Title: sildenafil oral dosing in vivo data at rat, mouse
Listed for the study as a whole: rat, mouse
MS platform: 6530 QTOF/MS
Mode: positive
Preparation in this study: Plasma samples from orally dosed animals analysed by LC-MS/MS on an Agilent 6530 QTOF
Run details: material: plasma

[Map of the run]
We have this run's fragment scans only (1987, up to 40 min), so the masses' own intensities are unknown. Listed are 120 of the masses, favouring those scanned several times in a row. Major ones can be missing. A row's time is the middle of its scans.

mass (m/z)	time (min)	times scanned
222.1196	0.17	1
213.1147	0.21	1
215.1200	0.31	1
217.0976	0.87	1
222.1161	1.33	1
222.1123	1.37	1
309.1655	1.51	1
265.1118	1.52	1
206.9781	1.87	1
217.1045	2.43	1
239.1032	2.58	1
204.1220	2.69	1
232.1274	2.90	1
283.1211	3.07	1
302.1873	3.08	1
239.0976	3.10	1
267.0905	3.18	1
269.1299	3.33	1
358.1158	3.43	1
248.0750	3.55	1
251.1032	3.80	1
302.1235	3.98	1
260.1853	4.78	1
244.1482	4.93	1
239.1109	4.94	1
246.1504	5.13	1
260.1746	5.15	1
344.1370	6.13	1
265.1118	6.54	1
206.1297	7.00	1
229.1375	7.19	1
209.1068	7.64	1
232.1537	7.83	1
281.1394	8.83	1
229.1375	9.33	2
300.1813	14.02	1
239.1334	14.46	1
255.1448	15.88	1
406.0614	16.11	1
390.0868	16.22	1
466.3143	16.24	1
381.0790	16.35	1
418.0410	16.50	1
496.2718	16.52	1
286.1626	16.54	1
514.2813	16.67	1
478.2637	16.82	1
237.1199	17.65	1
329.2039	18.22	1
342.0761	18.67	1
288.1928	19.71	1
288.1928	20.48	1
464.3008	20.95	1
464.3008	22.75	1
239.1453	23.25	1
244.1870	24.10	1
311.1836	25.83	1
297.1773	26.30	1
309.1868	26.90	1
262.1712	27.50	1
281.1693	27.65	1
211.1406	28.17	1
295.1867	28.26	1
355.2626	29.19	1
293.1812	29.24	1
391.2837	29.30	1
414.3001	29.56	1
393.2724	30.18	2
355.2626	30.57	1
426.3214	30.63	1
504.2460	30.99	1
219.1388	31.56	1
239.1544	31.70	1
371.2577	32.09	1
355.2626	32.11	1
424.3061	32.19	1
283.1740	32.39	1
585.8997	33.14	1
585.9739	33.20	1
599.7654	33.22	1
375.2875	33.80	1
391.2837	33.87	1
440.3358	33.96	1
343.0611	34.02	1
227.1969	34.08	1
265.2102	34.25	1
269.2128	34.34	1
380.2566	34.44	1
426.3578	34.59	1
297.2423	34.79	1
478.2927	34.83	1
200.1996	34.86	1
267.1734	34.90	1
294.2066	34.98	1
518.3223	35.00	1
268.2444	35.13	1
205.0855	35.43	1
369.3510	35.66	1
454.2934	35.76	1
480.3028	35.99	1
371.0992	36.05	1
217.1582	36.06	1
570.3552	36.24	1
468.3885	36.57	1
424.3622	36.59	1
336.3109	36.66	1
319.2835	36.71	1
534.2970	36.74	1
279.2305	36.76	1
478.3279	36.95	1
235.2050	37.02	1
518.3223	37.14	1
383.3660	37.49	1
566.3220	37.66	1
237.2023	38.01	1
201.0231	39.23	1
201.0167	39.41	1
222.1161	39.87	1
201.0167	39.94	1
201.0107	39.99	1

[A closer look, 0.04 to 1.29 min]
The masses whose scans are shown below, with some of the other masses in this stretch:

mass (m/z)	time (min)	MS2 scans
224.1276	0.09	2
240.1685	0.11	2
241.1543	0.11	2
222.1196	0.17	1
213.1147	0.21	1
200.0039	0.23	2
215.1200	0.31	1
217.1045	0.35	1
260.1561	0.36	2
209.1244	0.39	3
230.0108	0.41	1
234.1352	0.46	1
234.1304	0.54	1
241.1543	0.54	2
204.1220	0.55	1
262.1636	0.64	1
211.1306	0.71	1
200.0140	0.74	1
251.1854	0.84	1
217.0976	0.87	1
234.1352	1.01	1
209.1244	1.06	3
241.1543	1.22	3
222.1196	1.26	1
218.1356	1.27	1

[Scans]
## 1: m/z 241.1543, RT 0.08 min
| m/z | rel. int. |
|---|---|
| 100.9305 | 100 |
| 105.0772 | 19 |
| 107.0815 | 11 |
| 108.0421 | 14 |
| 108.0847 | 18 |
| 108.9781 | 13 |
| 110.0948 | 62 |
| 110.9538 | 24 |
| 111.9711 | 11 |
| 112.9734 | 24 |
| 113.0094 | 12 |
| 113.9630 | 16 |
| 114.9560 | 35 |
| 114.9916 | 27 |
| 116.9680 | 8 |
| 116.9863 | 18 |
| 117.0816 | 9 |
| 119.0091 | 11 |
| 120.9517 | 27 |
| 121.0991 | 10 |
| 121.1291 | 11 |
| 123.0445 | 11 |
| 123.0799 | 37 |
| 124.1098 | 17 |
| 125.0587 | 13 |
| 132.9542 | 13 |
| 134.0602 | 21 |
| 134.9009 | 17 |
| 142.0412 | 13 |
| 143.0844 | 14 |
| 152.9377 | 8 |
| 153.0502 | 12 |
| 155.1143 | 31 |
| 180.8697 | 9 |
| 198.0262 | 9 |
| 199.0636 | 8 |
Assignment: Ion formula probably C12H21N2O3+. Much of the strong signal is not assigned to this ion.

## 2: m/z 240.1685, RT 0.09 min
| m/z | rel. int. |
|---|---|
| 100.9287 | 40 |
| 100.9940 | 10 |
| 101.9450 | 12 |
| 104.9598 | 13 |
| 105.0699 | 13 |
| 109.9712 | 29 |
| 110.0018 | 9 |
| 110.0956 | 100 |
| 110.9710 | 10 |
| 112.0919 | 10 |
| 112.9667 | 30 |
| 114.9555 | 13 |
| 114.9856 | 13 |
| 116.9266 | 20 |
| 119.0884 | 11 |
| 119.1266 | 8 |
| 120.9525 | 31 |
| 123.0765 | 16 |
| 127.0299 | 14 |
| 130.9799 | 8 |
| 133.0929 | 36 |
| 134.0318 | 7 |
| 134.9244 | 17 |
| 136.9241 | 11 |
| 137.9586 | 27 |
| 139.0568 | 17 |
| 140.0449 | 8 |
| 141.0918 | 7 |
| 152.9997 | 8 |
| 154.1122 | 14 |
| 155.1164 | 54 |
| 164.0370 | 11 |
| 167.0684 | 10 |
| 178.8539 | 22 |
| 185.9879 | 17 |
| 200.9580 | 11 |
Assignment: By mass alone: 140.0449 C5H6N3O2+, 110.0956 C7H12N+.

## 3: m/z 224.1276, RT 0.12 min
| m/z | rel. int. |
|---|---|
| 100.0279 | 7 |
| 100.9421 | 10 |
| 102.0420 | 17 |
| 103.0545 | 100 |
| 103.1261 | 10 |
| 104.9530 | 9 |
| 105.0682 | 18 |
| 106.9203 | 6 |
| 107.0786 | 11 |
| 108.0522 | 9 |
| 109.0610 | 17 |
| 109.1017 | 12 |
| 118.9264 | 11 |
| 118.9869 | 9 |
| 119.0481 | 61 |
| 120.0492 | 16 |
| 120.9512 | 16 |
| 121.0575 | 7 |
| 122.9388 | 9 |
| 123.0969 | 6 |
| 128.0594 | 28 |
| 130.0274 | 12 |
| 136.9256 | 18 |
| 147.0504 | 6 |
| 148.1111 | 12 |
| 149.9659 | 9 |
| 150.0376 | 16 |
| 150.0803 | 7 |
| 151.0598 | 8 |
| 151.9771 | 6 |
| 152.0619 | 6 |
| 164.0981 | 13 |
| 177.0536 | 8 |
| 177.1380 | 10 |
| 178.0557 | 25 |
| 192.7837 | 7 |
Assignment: Ion formula probably C12H18NO3+. Much of the strong signal is not assigned to this ion.

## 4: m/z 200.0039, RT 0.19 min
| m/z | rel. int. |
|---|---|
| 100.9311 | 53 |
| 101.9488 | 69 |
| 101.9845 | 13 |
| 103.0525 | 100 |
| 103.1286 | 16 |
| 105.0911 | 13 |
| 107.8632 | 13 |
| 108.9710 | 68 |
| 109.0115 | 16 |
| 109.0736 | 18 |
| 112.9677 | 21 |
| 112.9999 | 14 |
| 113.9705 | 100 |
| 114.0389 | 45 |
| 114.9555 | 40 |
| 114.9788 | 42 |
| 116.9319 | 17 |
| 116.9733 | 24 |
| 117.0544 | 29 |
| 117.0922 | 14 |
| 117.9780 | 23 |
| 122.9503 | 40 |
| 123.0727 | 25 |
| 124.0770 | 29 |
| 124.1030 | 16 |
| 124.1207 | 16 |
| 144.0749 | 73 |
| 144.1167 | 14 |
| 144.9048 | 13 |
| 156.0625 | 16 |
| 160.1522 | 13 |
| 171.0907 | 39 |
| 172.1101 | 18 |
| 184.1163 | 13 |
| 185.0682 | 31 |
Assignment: No annotation.

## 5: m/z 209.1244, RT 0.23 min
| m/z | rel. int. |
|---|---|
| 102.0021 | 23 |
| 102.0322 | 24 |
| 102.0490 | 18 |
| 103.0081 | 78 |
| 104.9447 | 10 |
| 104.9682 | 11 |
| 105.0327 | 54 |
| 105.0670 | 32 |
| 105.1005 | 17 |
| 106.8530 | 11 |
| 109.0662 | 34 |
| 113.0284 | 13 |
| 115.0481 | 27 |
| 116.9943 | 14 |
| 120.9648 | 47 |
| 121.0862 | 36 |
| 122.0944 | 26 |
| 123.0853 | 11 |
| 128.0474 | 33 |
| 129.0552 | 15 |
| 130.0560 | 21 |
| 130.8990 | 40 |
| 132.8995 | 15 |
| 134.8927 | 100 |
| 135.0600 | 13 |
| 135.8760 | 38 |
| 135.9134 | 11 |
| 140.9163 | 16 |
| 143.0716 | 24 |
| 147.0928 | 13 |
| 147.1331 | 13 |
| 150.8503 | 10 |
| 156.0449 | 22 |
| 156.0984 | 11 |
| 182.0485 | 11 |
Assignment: No annotation.

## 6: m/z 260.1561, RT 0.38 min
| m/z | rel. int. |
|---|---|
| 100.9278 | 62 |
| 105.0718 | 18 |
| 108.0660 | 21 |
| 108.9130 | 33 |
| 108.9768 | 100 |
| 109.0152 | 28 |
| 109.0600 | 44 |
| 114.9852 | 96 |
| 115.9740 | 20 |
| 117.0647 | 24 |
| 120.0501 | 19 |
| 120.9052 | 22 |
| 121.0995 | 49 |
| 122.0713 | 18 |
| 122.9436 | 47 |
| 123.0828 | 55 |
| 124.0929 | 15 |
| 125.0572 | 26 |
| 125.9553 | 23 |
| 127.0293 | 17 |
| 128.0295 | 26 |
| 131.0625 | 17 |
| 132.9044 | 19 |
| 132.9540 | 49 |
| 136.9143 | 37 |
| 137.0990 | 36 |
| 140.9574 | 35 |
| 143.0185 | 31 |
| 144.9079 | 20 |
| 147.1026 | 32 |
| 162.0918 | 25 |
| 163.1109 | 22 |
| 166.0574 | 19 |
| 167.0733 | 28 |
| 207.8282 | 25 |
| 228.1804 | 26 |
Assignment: No annotation.

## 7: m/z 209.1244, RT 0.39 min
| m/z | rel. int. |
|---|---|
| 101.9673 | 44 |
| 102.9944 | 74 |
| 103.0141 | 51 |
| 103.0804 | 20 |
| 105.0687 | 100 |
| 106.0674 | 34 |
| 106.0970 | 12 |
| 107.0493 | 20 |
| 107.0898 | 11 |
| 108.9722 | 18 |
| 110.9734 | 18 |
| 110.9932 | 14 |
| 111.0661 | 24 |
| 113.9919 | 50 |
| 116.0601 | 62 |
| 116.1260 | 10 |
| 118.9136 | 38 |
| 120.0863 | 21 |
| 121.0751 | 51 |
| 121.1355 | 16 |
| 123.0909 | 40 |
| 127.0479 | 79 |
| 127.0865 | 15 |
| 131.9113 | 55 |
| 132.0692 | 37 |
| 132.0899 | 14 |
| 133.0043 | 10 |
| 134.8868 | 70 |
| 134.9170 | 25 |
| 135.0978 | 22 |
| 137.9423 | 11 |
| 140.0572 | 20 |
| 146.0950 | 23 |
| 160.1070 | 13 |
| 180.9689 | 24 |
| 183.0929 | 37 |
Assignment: Possibly a dimer of the ion at 105.0687. By mass alone: 160.1070 C6H14N3O2+, 127.0865 C6H11N2O+, 106.0970 C3H12N3O+.

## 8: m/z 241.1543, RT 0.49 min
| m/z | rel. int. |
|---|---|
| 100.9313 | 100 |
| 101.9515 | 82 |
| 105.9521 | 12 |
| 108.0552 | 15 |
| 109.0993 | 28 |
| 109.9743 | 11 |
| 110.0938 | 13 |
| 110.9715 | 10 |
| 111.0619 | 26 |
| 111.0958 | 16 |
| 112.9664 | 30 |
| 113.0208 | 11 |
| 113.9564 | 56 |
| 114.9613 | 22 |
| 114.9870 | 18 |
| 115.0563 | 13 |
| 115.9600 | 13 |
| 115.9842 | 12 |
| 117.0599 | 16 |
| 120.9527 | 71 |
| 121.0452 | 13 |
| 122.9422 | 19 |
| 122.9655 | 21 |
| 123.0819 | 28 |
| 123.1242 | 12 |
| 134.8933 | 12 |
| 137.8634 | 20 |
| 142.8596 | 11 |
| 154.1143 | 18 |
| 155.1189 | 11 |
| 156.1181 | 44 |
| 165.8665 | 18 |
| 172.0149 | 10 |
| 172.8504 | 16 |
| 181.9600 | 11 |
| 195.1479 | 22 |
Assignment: Ion formula probably C12H21N2O3+. Much of the strong signal is not assigned to this ion.

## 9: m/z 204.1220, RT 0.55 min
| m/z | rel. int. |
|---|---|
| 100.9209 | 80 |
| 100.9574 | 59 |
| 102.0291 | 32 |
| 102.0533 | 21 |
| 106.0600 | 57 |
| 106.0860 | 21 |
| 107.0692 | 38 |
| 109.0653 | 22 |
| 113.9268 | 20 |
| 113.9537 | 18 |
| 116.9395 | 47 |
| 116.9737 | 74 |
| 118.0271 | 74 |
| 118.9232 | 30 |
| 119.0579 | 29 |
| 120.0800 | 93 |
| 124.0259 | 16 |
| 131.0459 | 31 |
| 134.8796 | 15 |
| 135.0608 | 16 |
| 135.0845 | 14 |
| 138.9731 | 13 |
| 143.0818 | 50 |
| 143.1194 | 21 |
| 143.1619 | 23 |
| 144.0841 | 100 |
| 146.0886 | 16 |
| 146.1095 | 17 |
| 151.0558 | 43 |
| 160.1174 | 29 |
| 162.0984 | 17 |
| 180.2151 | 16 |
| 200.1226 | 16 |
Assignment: By mass alone: 107.0692 C4H11O3+, 106.0860 C4H12NO2+.

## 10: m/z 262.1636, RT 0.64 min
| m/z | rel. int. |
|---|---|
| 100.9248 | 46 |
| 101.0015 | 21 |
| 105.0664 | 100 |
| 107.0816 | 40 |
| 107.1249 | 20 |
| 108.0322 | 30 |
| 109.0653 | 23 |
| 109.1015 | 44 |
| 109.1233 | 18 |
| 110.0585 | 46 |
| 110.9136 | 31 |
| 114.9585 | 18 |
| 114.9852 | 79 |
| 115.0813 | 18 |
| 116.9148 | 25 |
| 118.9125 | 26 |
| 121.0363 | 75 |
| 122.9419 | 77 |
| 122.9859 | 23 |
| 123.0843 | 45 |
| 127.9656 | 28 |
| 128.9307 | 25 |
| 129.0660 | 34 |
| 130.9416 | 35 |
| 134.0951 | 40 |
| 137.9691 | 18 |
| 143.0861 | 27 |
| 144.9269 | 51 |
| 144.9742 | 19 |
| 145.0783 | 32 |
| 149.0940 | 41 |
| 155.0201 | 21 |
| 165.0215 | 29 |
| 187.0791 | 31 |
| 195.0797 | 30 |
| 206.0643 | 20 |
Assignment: By mass alone: 143.0861 C11H11+, 109.1015 C8H13+.

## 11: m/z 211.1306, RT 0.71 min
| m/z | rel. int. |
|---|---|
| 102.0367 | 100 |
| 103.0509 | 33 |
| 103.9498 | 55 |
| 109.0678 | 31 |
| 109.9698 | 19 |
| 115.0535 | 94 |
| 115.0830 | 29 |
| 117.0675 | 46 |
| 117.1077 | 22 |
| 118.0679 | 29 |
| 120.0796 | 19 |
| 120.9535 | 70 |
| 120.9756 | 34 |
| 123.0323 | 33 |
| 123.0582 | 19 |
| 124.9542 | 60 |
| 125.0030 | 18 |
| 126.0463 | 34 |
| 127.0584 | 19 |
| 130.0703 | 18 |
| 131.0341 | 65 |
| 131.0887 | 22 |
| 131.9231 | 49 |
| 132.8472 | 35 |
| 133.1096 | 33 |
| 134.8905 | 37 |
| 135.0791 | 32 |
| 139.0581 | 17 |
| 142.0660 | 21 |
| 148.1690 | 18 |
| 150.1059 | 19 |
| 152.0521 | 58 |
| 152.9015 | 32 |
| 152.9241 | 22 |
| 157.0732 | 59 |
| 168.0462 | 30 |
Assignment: No confident match or formula.

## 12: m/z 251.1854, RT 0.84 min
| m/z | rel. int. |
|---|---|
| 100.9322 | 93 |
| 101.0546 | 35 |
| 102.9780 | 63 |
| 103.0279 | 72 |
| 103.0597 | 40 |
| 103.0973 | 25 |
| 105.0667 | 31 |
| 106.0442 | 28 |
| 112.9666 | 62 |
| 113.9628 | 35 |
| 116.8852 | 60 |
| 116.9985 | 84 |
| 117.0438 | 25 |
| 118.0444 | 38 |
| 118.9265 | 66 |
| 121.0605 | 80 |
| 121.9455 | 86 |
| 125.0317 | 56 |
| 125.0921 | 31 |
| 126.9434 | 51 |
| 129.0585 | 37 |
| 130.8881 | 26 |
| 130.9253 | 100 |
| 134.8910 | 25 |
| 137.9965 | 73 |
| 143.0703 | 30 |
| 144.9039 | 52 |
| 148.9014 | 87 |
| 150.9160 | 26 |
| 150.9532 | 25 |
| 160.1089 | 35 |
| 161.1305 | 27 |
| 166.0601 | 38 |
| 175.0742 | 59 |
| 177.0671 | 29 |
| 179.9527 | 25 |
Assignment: By mass alone: 103.0973 C3H11N4+.

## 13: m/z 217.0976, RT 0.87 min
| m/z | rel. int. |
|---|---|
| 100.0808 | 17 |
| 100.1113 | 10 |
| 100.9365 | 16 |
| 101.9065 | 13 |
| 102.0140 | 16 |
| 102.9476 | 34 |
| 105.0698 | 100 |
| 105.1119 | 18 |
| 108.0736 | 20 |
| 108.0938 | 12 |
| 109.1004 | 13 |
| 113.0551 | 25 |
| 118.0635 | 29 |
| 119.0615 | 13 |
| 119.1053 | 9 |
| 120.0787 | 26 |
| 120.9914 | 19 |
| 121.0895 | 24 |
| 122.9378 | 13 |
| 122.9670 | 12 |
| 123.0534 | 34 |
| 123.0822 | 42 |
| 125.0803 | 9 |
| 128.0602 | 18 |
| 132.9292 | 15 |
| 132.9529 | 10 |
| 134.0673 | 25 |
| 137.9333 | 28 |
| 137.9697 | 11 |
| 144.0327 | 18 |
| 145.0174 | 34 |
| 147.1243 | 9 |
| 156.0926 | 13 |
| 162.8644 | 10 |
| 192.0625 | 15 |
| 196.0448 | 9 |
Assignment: By mass alone: 109.1004 C8H13+, 105.0698 C8H9+.

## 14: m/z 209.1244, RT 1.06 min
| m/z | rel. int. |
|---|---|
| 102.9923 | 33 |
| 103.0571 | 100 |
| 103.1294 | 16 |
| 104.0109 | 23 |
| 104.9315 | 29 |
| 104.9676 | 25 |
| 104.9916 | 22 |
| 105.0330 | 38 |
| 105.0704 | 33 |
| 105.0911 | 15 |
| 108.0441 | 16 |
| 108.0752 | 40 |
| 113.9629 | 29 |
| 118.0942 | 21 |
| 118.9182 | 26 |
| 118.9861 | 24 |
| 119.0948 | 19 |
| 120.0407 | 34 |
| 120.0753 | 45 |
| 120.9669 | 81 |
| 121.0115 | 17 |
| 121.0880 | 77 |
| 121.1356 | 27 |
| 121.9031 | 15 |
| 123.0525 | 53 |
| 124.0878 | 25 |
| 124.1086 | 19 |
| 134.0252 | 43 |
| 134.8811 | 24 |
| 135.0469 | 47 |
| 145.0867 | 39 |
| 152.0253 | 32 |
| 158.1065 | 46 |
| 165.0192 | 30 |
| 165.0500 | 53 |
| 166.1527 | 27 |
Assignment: By mass alone: 105.0911 C5H13O2+.

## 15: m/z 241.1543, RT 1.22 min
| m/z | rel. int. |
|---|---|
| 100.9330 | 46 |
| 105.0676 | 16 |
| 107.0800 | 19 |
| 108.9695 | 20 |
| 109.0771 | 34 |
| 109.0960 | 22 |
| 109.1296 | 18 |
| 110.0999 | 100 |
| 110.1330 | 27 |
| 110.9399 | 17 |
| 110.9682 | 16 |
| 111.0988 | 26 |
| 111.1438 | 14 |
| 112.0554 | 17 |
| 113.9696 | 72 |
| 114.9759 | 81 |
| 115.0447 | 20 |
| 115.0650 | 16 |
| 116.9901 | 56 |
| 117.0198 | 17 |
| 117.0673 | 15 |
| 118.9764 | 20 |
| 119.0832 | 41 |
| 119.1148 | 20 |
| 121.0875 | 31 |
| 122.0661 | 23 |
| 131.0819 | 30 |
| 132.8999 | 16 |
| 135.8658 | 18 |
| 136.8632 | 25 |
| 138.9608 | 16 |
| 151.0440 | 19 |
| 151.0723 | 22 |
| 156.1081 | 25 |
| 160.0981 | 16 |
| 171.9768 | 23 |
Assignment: Ion formula probably C12H21N2O3+. Much of the strong signal is not assigned to this ion.

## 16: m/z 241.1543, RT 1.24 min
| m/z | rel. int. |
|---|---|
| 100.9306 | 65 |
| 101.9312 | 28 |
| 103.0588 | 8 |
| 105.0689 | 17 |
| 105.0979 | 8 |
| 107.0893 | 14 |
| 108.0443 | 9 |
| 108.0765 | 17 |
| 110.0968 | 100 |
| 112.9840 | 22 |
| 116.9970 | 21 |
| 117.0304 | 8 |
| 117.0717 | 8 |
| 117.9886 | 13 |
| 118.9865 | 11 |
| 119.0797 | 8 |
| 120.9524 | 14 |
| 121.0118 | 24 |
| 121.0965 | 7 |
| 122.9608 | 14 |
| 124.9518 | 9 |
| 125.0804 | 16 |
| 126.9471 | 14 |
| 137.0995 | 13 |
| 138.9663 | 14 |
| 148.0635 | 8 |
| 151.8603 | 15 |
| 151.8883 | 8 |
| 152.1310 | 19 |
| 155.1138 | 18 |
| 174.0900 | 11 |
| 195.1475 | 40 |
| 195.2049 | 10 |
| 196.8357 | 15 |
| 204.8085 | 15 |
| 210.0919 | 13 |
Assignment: Ion formula probably C12H21N2O3+. Much of the strong signal is not assigned to this ion.

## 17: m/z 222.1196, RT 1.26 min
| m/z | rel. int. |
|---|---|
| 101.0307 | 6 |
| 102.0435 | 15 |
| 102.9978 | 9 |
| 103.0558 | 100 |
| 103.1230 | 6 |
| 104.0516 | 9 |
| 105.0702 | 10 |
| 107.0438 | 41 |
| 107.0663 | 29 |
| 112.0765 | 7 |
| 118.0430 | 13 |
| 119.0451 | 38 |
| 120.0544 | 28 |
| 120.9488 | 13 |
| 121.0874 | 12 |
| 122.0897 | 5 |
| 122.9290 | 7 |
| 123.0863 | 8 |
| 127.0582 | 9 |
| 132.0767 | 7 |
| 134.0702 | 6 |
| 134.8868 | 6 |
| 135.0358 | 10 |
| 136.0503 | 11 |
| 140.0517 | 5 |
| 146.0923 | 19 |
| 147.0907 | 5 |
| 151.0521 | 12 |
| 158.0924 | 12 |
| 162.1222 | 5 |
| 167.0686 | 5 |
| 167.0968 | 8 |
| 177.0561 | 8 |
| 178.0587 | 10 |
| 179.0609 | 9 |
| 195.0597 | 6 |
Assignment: By mass alone: 103.1230 C5H15N2+.

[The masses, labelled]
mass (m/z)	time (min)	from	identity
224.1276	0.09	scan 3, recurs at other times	tentatively C12H18NO3+ (the spectrum may be mixed) (perhaps background, or a peak's tail)
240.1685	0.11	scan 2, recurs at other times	not assigned (perhaps background, or a peak's tail)
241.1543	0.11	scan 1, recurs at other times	tentatively C12H21N2O3+ (the spectrum may be mixed) (perhaps background, or a peak's tail)
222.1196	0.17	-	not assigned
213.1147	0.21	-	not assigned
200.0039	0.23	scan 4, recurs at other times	not assigned (perhaps background, or a peak's tail)
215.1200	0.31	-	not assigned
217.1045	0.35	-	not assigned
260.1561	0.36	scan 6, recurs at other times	not assigned (perhaps background, or a peak's tail)
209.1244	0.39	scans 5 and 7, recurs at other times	not assigned (perhaps background, or a peak's tail)
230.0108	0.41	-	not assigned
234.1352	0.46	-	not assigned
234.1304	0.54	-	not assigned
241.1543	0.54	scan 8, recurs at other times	tentatively C12H21N2O3+ (the spectrum may be mixed) (perhaps background, or a peak's tail)
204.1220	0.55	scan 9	not assigned
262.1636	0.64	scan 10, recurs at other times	not assigned (perhaps background, or a peak's tail)
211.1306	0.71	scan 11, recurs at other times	not assigned (perhaps background, or a peak's tail)
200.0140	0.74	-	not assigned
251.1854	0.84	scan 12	not assigned
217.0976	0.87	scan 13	not assigned
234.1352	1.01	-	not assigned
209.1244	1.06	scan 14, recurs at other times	not assigned (perhaps background, or a peak's tail)
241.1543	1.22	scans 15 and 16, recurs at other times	tentatively C12H21N2O3+ (the spectrum may be mixed) (perhaps background, or a peak's tail)
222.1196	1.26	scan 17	not assigned
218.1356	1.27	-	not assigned